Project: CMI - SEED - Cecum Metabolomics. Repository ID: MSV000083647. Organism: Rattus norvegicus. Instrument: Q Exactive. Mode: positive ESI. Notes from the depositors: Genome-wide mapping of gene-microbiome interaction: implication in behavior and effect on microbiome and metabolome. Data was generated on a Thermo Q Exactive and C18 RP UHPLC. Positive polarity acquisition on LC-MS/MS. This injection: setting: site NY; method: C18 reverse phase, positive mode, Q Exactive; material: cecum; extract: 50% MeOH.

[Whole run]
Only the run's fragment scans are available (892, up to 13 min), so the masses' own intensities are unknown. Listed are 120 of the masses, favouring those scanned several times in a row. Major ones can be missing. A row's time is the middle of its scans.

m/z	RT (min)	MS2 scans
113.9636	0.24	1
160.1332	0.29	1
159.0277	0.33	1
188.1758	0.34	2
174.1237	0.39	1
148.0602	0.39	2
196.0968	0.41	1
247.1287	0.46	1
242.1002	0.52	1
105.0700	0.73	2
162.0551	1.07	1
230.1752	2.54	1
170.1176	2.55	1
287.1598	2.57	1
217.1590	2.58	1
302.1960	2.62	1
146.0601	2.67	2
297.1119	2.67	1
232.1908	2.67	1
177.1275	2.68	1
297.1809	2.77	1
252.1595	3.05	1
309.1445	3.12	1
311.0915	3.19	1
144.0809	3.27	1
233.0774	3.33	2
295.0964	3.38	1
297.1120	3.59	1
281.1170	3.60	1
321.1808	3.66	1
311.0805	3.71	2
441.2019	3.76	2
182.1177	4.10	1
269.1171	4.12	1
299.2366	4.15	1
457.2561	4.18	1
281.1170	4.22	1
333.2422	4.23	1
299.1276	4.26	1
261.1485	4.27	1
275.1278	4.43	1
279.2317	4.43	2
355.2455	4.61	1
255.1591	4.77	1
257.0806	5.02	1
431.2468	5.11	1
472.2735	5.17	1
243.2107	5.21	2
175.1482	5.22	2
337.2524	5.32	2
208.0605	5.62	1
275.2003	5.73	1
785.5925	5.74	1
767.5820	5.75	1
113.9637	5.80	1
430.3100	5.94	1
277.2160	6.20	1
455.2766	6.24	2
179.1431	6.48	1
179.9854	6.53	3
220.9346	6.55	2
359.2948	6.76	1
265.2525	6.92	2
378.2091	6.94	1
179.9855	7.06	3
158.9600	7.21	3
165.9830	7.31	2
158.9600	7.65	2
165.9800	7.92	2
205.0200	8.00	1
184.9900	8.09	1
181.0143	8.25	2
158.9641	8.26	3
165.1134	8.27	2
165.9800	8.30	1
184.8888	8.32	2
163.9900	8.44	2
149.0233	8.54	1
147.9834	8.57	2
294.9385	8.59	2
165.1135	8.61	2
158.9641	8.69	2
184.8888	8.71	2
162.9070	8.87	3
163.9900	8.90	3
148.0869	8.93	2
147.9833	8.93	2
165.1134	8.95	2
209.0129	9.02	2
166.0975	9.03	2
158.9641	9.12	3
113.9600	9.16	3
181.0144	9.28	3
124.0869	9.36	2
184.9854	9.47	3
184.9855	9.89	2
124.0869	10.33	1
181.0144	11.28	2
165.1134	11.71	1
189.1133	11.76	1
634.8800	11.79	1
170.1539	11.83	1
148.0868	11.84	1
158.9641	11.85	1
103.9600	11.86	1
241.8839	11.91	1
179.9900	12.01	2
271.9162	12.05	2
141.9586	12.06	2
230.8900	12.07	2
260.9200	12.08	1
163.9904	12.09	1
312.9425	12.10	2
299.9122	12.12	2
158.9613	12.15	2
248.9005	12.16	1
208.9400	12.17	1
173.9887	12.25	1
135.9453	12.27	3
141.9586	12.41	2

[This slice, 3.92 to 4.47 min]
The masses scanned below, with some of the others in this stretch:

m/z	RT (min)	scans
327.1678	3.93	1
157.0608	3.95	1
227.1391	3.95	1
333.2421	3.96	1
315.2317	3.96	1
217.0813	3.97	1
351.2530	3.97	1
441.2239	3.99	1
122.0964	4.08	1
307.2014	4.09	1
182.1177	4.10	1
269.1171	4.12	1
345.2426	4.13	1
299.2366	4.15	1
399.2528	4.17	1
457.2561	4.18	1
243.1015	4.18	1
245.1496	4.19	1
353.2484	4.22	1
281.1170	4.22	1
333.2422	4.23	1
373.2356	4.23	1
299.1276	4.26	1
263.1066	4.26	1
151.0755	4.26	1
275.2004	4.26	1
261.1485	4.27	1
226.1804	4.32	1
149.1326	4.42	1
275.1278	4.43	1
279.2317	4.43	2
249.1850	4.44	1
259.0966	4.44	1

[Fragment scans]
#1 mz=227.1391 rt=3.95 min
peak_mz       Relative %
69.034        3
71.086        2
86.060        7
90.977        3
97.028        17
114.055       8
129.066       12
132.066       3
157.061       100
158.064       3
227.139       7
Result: Ion C11H19N2O3+, likely [M+H]+ of C11H18N2O3; structure open. Class: Azolidines.
Peak assignments: 227.139 C11H19N2O3+ (precursor) | 157.061 C6H9N2O3+ (C5H10 lost) | 129.066 C5H9N2O2+ (C6H10O lost) | 114.055 C5H8NO2+ | 97.028 C5H5O2+ | 86.060 C4H8NO+

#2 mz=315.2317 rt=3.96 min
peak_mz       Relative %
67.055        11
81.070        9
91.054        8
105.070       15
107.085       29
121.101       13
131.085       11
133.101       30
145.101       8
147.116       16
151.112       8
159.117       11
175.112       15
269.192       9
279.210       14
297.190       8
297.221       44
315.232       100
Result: Ion formula C21H31O2+; adduct and structure open. Class: Steroids and steroid derivatives.
Peak assignments: 315.232 C21H31O2+ (precursor) | 297.221 C21H29O+ (H2O lost) | 279.210 C21H27+ (2 H2O lost) | 175.112 C12H15O+ | 159.117 C12H15+ | 151.112 C10H15O+ | 147.116 C11H15+ | 145.101 C11H13+ | 133.101 C10H13+ | 131.085 C10H11+ | 121.101 C9H13+ | 107.085 C8H11+ | 105.070 C8H9+ | 91.054 C7H7+ | 81.070 C6H9+ | 67.055 C5H7+

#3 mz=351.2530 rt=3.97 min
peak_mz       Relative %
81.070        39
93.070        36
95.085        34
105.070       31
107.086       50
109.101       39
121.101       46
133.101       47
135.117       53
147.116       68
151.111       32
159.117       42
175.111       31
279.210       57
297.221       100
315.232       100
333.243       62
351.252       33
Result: Ion C21H35O4+, likely [M+H]+ of C21H34O4; structure open. Class: Steroids and steroid derivatives.
Peak assignments: 351.252 C21H35O4+ (precursor) | 333.243 C21H33O3+ (H2O lost) | 315.232 C21H31O2+ (2 H2O lost) | 297.221 C21H29O+ (3 H2O lost) | 279.210 C21H27+ | 175.111 C12H15O+ | 159.117 C12H15+ | 151.111 C10H15O+ | 147.116 C11H15+ | 135.117 C10H15+ | 133.101 C10H13+ | 121.101 C9H13+ | 109.101 C8H13+ | 107.086 C8H11+ | 105.070 C8H9+ | 95.085 C7H11+ | 93.070 C7H9+ | 81.070 C6H9+
Structure candidates for C21H34O4 [M+H]+, most likely first: 3alpha,20alpha,21-Trihydroxy-5beta-pregnane-11-one, CC12CC(=O)C3C(CCC4CC(O)CCC43C)C1CCC2C(O)CO: 0.30 | Pregnanetriolone, CC(O)C1(O)CCC2C3CCC4CC(O)CCC4(C)C3C(=O)CC21C: 0.07 | something else: 0.63

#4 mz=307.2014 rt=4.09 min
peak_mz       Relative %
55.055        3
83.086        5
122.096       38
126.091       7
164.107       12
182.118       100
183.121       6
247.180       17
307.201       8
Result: Best ion formula, uncertain: C17H27N2O3+.
Peak assignments: 307.201 C17H27N2O3+ (precursor) | 247.180 C15H23N2O+ (C2H4O2 lost) | 182.118 C10H16NO2+ | 164.107 C10H14NO+ | 126.091 C7H12NO+ | 122.096 C8H12N+ | 83.086 C6H11+

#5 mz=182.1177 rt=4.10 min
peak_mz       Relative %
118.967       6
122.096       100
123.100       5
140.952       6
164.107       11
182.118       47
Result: Ion formula C10H16NO2+; adduct and structure open.
Peak assignments: 182.118 C10H16NO2+ (precursor) | 164.107 C10H14NO+ (H2O lost) | 122.096 C8H12N+ (C2H4O2 lost)

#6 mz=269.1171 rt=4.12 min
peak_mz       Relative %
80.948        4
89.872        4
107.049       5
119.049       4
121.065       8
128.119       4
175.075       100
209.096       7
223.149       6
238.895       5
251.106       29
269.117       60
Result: Ion formula C17H17O3+; adduct and structure open.
Peak assignments: 269.117 C17H17O3+ (precursor) | 251.106 C17H15O2+ (H2O lost) | 209.096 C15H13O+ (C2H4O2 lost) | 175.075 C11H11O2+ (C6H6O lost) | 121.065 C8H9O+ | 119.049 C8H7O+ | 107.049 C7H7O+

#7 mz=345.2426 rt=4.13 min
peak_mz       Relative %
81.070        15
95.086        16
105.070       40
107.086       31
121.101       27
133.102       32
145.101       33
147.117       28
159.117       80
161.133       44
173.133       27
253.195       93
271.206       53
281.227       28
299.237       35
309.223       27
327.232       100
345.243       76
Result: Ion formula C22H33O3+; adduct and structure open.
Peak assignments: 345.243 C22H33O3+ (precursor) | 327.232 C22H31O2+ (H2O lost) | 299.237 C21H31O+ (CH2O2 lost) | 281.227 C21H29+ (CH2O2 + H2O lost) | 271.206 C19H27O+ (C3H6O2 lost) | 253.195 C19H25+ (C3H8O3 lost) | 173.133 C13H17+ | 161.133 C12H17+ | 159.117 C12H15+ | 147.117 C11H15+ | 145.101 C11H13+ | 133.102 C10H13+ | 121.101 C9H13+ | 107.086 C8H11+ | 105.070 C8H9+ | 95.086 C7H11+ | 81.070 C6H9+
Structure candidates, most likely first: Dinorhyocholic acid, CC(C(=O)O)C1CCC2C3C(O)C(O)C4CC(O)CCC4(C)C3CCC12C as [M+H-2H2O]+: 0.17 | CC1C(=O)OC2CC3C4CCC5CC6OC6CC5(C)C4CCC3(C)C21 as [M+H]+: 0.09 | CC1C(=O)OC2CC3C4CCC5CC(O)C(O)CC5(C)C4CCC3(C)C21 as [M+H-H2O]+: 0.07 | CC(C(=O)O)C1CCC2C3CC(=O)C45CC4CCC5(C)C3CCC12C as [M+H]+: 0.04 | CC1C(=O)OC2CC3C4CCC5CC(=O)CCC5(C)C4CCC3(C)C21 as [M+H]+: 0.04 | something else: 0.59

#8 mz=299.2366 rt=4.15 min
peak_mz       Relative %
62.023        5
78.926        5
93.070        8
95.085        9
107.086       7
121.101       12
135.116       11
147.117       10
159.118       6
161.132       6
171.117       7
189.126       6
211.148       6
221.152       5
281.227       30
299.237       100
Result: Ion formula C21H31O+; adduct and structure open.
Peak assignments: 299.237 C21H31O+ (precursor) | 281.227 C21H29+ (H2O lost) | 211.148 C16H19+ (C5H12O lost) | 171.117 C13H15+ | 161.132 C12H17+ | 159.118 C12H15+ | 147.117 C11H15+ | 135.116 C10H15+ | 121.101 C9H13+ | 107.086 C8H11+ | 95.085 C7H11+ | 93.070 C7H9+

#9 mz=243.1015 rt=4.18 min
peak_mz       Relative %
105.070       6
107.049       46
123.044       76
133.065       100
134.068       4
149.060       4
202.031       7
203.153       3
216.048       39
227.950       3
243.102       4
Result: Neutral formula C15H14O3 ([M+H]+); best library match Equol, SMILES c12ccc(O)cc1OCC(c1ccc(O)cc1)C2. (Isoflavonoids).
Peak assignments: 243.102 C15H15O3+ (precursor) | 149.060 C9H9O2+ (piece *C1COc2cc(O)ccc2C1) | 133.065 C9H9O+ | 123.044 C7H7O2+ | 107.049 C7H7O+ hydroxybenzyl | 105.070 C8H9+

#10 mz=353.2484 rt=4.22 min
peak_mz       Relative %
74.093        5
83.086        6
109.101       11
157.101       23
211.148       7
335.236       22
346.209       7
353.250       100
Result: Best ion formula, uncertain: C24H33O2+.
Peak assignments: 353.250 C24H33O2+ (precursor) | 335.236 C24H31O+ (H2O lost) | 211.148 C16H19+ | 157.101 C12H13+ | 109.101 C8H13+ | 83.086 C6H11+

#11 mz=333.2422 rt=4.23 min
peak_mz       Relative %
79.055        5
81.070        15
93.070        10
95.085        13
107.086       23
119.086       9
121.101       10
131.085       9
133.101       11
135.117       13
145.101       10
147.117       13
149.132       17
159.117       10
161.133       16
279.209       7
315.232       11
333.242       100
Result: Ion C21H33O3+, likely [M+H]+ of C21H32O3; structure open. Class: Steroids and steroid derivatives.
Peak assignments: 333.242 C21H33O3+ (precursor) | 315.232 C21H31O2+ (H2O lost) | 161.133 C12H17+ | 159.117 C12H15+ | 149.132 C11H17+ | 147.117 C11H15+ | 145.101 C11H13+ | 135.117 C10H15+ | 133.101 C10H13+ | 131.085 C10H11+ | 121.101 C9H13+ | 119.086 C9H11+ | 107.086 C8H11+ | 95.085 C7H11+ | 93.070 C7H9+ | 81.070 C6H9+ | 79.055 C6H7+
Structure candidates for C21H32O3 [M+H]+, most likely first: CC12CCC3C(CCC4CC(O)CCC43C)C1CC=C2C(=O)CO (in silico): 0.10 | Alfaxalone, CC(=O)C1CCC2C3CCC4CC(O)CCC4(C)C3C(=O)CC12C: 0.07 | CC(=O)C1=CC(O)C2C3CCC4CC(O)CCC4(C)C3CCC12C: 0.06 | CC(=O)C1CC2C3CCC4CC(O)CCC4(C)C3CCC2(C)C1=O: 0.04 | CC(=O)C12OC1CC1C3CCC4CC(O)CCC4(C)C3CCC12C: 0.03 | something else: 0.70

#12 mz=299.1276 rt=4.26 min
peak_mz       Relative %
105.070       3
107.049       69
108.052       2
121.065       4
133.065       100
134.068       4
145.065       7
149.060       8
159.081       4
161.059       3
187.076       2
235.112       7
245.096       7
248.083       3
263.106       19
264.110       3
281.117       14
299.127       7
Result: C18H18O4, seen as [M+H]+. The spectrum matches Enterolactone, O=C1OCC(Cc2cccc(O)c2)C1Cc1cccc(O)c1 (MSI level 2). Belongs to Lignans, neolignans and related compounds / Furanoid lignans.
Peak assignments: 299.127 C18H19O4+ (precursor) | 281.117 C18H17O3+ (H2O lost) | 263.106 C18H15O2+ (2 H2O lost) | 245.096 C18H13O+ (3 H2O lost) | 235.112 C17H15O+ (CH2O2 + H2O lost) | 187.076 C12H11O2+ | 161.059 C10H9O2+ | 159.081 C11H11O+ | 149.060 C9H9O2+ | 145.065 C10H9O+ | 133.065 C9H9O+ | 121.065 C8H9O+ | 107.049 C7H7O+ (piece *Cc1cccc(O)c1) | 105.070 C8H9+

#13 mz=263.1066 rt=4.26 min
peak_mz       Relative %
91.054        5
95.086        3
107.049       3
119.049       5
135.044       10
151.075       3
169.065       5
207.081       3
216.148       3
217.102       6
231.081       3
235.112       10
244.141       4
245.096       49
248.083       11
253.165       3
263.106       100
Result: Comes out with scan 12, and together they fit one molecule, C18H18O4, as [M+H]+ there and [M+H-2H2O]+ here. The ion is then C18H15O2+.
Peak assignments: 263.106 C18H15O2+ (precursor) | 248.083 C17H12O2+• | 245.096 C18H13O+ (H2O lost) | 235.112 C17H15O+ (CO lost) | 231.081 C17H11O+ (CH4O lost) | 217.102 C17H13+ (CH2O2 lost) | 207.081 C15H11O+ (C3H4O lost) | 169.065 C12H9O+ (C6H6O lost) | 135.044 C8H7O2+ | 119.049 C8H7O+ | 107.049 C7H7O+ | 91.054 C7H7+

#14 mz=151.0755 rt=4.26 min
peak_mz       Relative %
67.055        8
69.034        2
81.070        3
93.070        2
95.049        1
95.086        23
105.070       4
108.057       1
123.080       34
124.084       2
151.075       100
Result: Ion C9H11O2+, likely [M+H]+ of C9H10O2; structure open.
Peak assignments: 151.075 C9H11O2+ (precursor) | 123.080 C8H11O+ (CO lost) | 105.070 C8H9+ (CH2O2 lost) | 95.086 C7H11+ (C2O2 lost) | 95.049 C6H7O+ (C3H4O lost) | 93.070 C7H9+ (C2H2O2 lost) | 81.070 C6H9+ (C3H2O2 lost) | 69.034 C4H5O+ (C5H6O lost) | 67.055 C5H7+ (C4H4O2 lost)
Structure candidates for C9H10O2 [M+H]+, most likely first: 2-Ethyl-4-(2-furanyl)-2-propenal, CCC(C=O)=Cc1ccco1: 0.12 | 2-methyl-3-(3-methylfuran-2-yl)prop-2-enal, CC(C=O)=Cc1occc1C: 0.06 | something else: 0.82

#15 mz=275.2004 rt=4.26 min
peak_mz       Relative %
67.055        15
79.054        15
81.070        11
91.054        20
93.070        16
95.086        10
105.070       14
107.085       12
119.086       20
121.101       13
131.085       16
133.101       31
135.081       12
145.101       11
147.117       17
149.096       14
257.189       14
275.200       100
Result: Ion formula C18H27O2+; adduct and structure open. Class: Fatty Acyls.
Peak assignments: 275.200 C18H27O2+ (precursor) | 257.189 C18H25O+ (H2O lost) | 149.096 C10H13O+ | 147.117 C11H15+ | 145.101 C11H13+ | 135.081 C9H11O+ | 133.101 C10H13+ | 131.085 C10H11+ | 121.101 C9H13+ | 119.086 C9H11+ | 107.085 C8H11+ | 105.070 C8H9+ | 95.086 C7H11+ | 93.070 C7H9+ | 91.054 C7H7+ | 81.070 C6H9+ | 79.054 C6H7+ | 67.055 C5H7+

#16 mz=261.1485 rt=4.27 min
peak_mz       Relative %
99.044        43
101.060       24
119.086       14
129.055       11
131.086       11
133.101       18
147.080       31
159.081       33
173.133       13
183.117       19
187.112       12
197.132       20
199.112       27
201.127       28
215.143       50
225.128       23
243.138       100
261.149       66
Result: Ion formula C16H21O3+; adduct and structure open.
Peak assignments: 261.149 C16H21O3+ (precursor) | 243.138 C16H19O2+ (H2O lost) | 225.128 C16H17O+ (2 H2O lost) | 215.143 C15H19O+ (CH2O2 lost) | 201.127 C14H17O+ (C2H4O2 lost) | 199.112 C14H15O+ (C2H6O2 lost) | 197.132 C15H17+ (CH2O2 + H2O lost) | 187.112 C13H15O+ (C3H6O2 lost) | 183.117 C14H15+ (C2H6O3 lost) | 173.133 C13H17+ (C3H4O3 lost) | 159.081 C11H11O+ | 147.080 C10H11O+ | 133.101 C10H13+ | 131.086 C10H11+ | 129.055 C6H9O3+ | 119.086 C9H11+ | 101.060 C5H9O2+ | 99.044 C5H7O2+

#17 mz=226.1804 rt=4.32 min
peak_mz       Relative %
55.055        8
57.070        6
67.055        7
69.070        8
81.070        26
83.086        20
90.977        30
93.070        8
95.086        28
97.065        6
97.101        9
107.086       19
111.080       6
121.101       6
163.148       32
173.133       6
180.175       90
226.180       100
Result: Ion formula C13H24NO2+; adduct and structure open.
Peak assignments: 226.180 C13H24NO2+ (precursor) | 180.175 C12H22N+ (CH2O2 lost) | 173.133 C13H17+ (2 H2O + NH3 lost) | 163.148 C12H19+ (CH5NO2 lost) | 121.101 C9H13+ | 111.080 C7H11O+ | 107.086 C8H11+ | 97.101 C7H13+ | 97.065 C6H9O+ | 95.086 C7H11+ | 93.070 C7H9+ | 83.086 C6H11+ | 81.070 C6H9+ | 69.070 C5H9+ | 67.055 C5H7+ | 57.070 C4H9+ | 55.055 C4H7+

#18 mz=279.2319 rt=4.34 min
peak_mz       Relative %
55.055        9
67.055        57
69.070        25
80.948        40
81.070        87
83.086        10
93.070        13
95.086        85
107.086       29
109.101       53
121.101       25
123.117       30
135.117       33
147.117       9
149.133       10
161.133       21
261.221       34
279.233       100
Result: Ion formula C18H31O2+; adduct and structure open. Class: Fatty Acyls.
Peak assignments: 279.233 C18H31O2+ (precursor) | 261.221 C18H29O+ (H2O lost) | 161.133 C12H17+ | 149.133 C11H17+ | 147.117 C11H15+ | 135.117 C10H15+ | 123.117 C9H15+ | 121.101 C9H13+ | 109.101 C8H13+ | 107.086 C8H11+ | 95.086 C7H11+ | 93.070 C7H9+ | 83.086 C6H11+ | 81.070 C6H9+ | 69.070 C5H9+ | 67.055 C5H7+ | 55.055 C4H7+

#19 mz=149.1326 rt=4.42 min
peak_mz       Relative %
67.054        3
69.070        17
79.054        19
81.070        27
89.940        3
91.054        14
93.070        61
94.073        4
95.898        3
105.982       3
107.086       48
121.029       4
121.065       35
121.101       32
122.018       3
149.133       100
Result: Ion formula C11H17+; adduct and structure open.
Peak assignments: 149.133 C11H17+ (precursor) | 121.101 C9H13+ (C2H4 lost) | 107.086 C8H11+ (C3H6 lost) | 93.070 C7H9+ (C4H8 lost) | 91.054 C7H7+ (C4H10 lost) | 81.070 C6H9+ (C5H8 lost) | 79.054 C6H7+ (C5H10 lost) | 69.070 C5H9+ (C6H8 lost) | 67.054 C5H7+ (C6H10 lost)

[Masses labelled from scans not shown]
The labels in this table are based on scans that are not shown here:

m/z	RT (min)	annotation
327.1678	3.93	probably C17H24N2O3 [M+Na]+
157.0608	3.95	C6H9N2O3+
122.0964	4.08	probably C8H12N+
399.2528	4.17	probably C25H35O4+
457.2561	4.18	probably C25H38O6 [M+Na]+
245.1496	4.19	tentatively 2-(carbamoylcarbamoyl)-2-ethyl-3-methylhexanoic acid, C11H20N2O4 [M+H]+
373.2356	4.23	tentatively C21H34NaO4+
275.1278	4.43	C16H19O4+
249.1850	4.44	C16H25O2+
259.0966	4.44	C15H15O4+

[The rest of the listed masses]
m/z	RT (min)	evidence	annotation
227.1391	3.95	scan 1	probably C11H18N2O3 [M+H]+
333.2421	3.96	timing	probably [M+H-H2O]+ of the molecule that gives 351.2530 (C21H34O4)
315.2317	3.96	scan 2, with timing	probably [M+H-2H2O]+ of the molecule that gives 351.2530 (C21H34O4)
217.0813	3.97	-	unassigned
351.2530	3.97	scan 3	probably C21H34O4 [M+H]+
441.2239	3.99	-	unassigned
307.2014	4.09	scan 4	tentatively C17H27N2O3+
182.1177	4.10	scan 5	C10H16NO2+
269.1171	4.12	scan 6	C17H17O3+
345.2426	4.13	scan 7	C22H33O3+
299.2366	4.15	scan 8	C21H31O+
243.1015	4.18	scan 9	putatively Equol, C15H14O3 [M+H]+
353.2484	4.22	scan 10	tentatively C24H33O2+
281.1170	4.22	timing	probably [M+H-H2O]+ of the molecule that gives 299.1276 (putatively Enterolactone)
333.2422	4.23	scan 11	probably C21H32O3 [M+H]+
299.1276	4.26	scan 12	putatively Enterolactone, C18H18O4 [M+H]+
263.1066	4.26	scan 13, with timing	probably [M+H-2H2O]+ of the molecule that gives 299.1276 (putatively Enterolactone)
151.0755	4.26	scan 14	probably C9H10O2 [M+H]+
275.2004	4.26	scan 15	C18H27O2+
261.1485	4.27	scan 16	C16H21O3+
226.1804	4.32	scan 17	C13H24NO2+
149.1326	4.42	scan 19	C11H17+
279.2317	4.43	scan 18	C18H31O2+

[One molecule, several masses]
- At 3.97 min, 3 masses probably come from one molecule, C21H34O4: 351.2530 [M+H]+, 333.2421 [M+H-H2O]+ and 315.2317 [M+H-2H2O]+.
- At 4.26 min, 3 masses probably come from one molecule, putatively Enterolactone (C18H18O4): 299.1276 [M+H]+, 281.1170 [M+H-H2O]+ and 263.1066 [M+H-2H2O]+.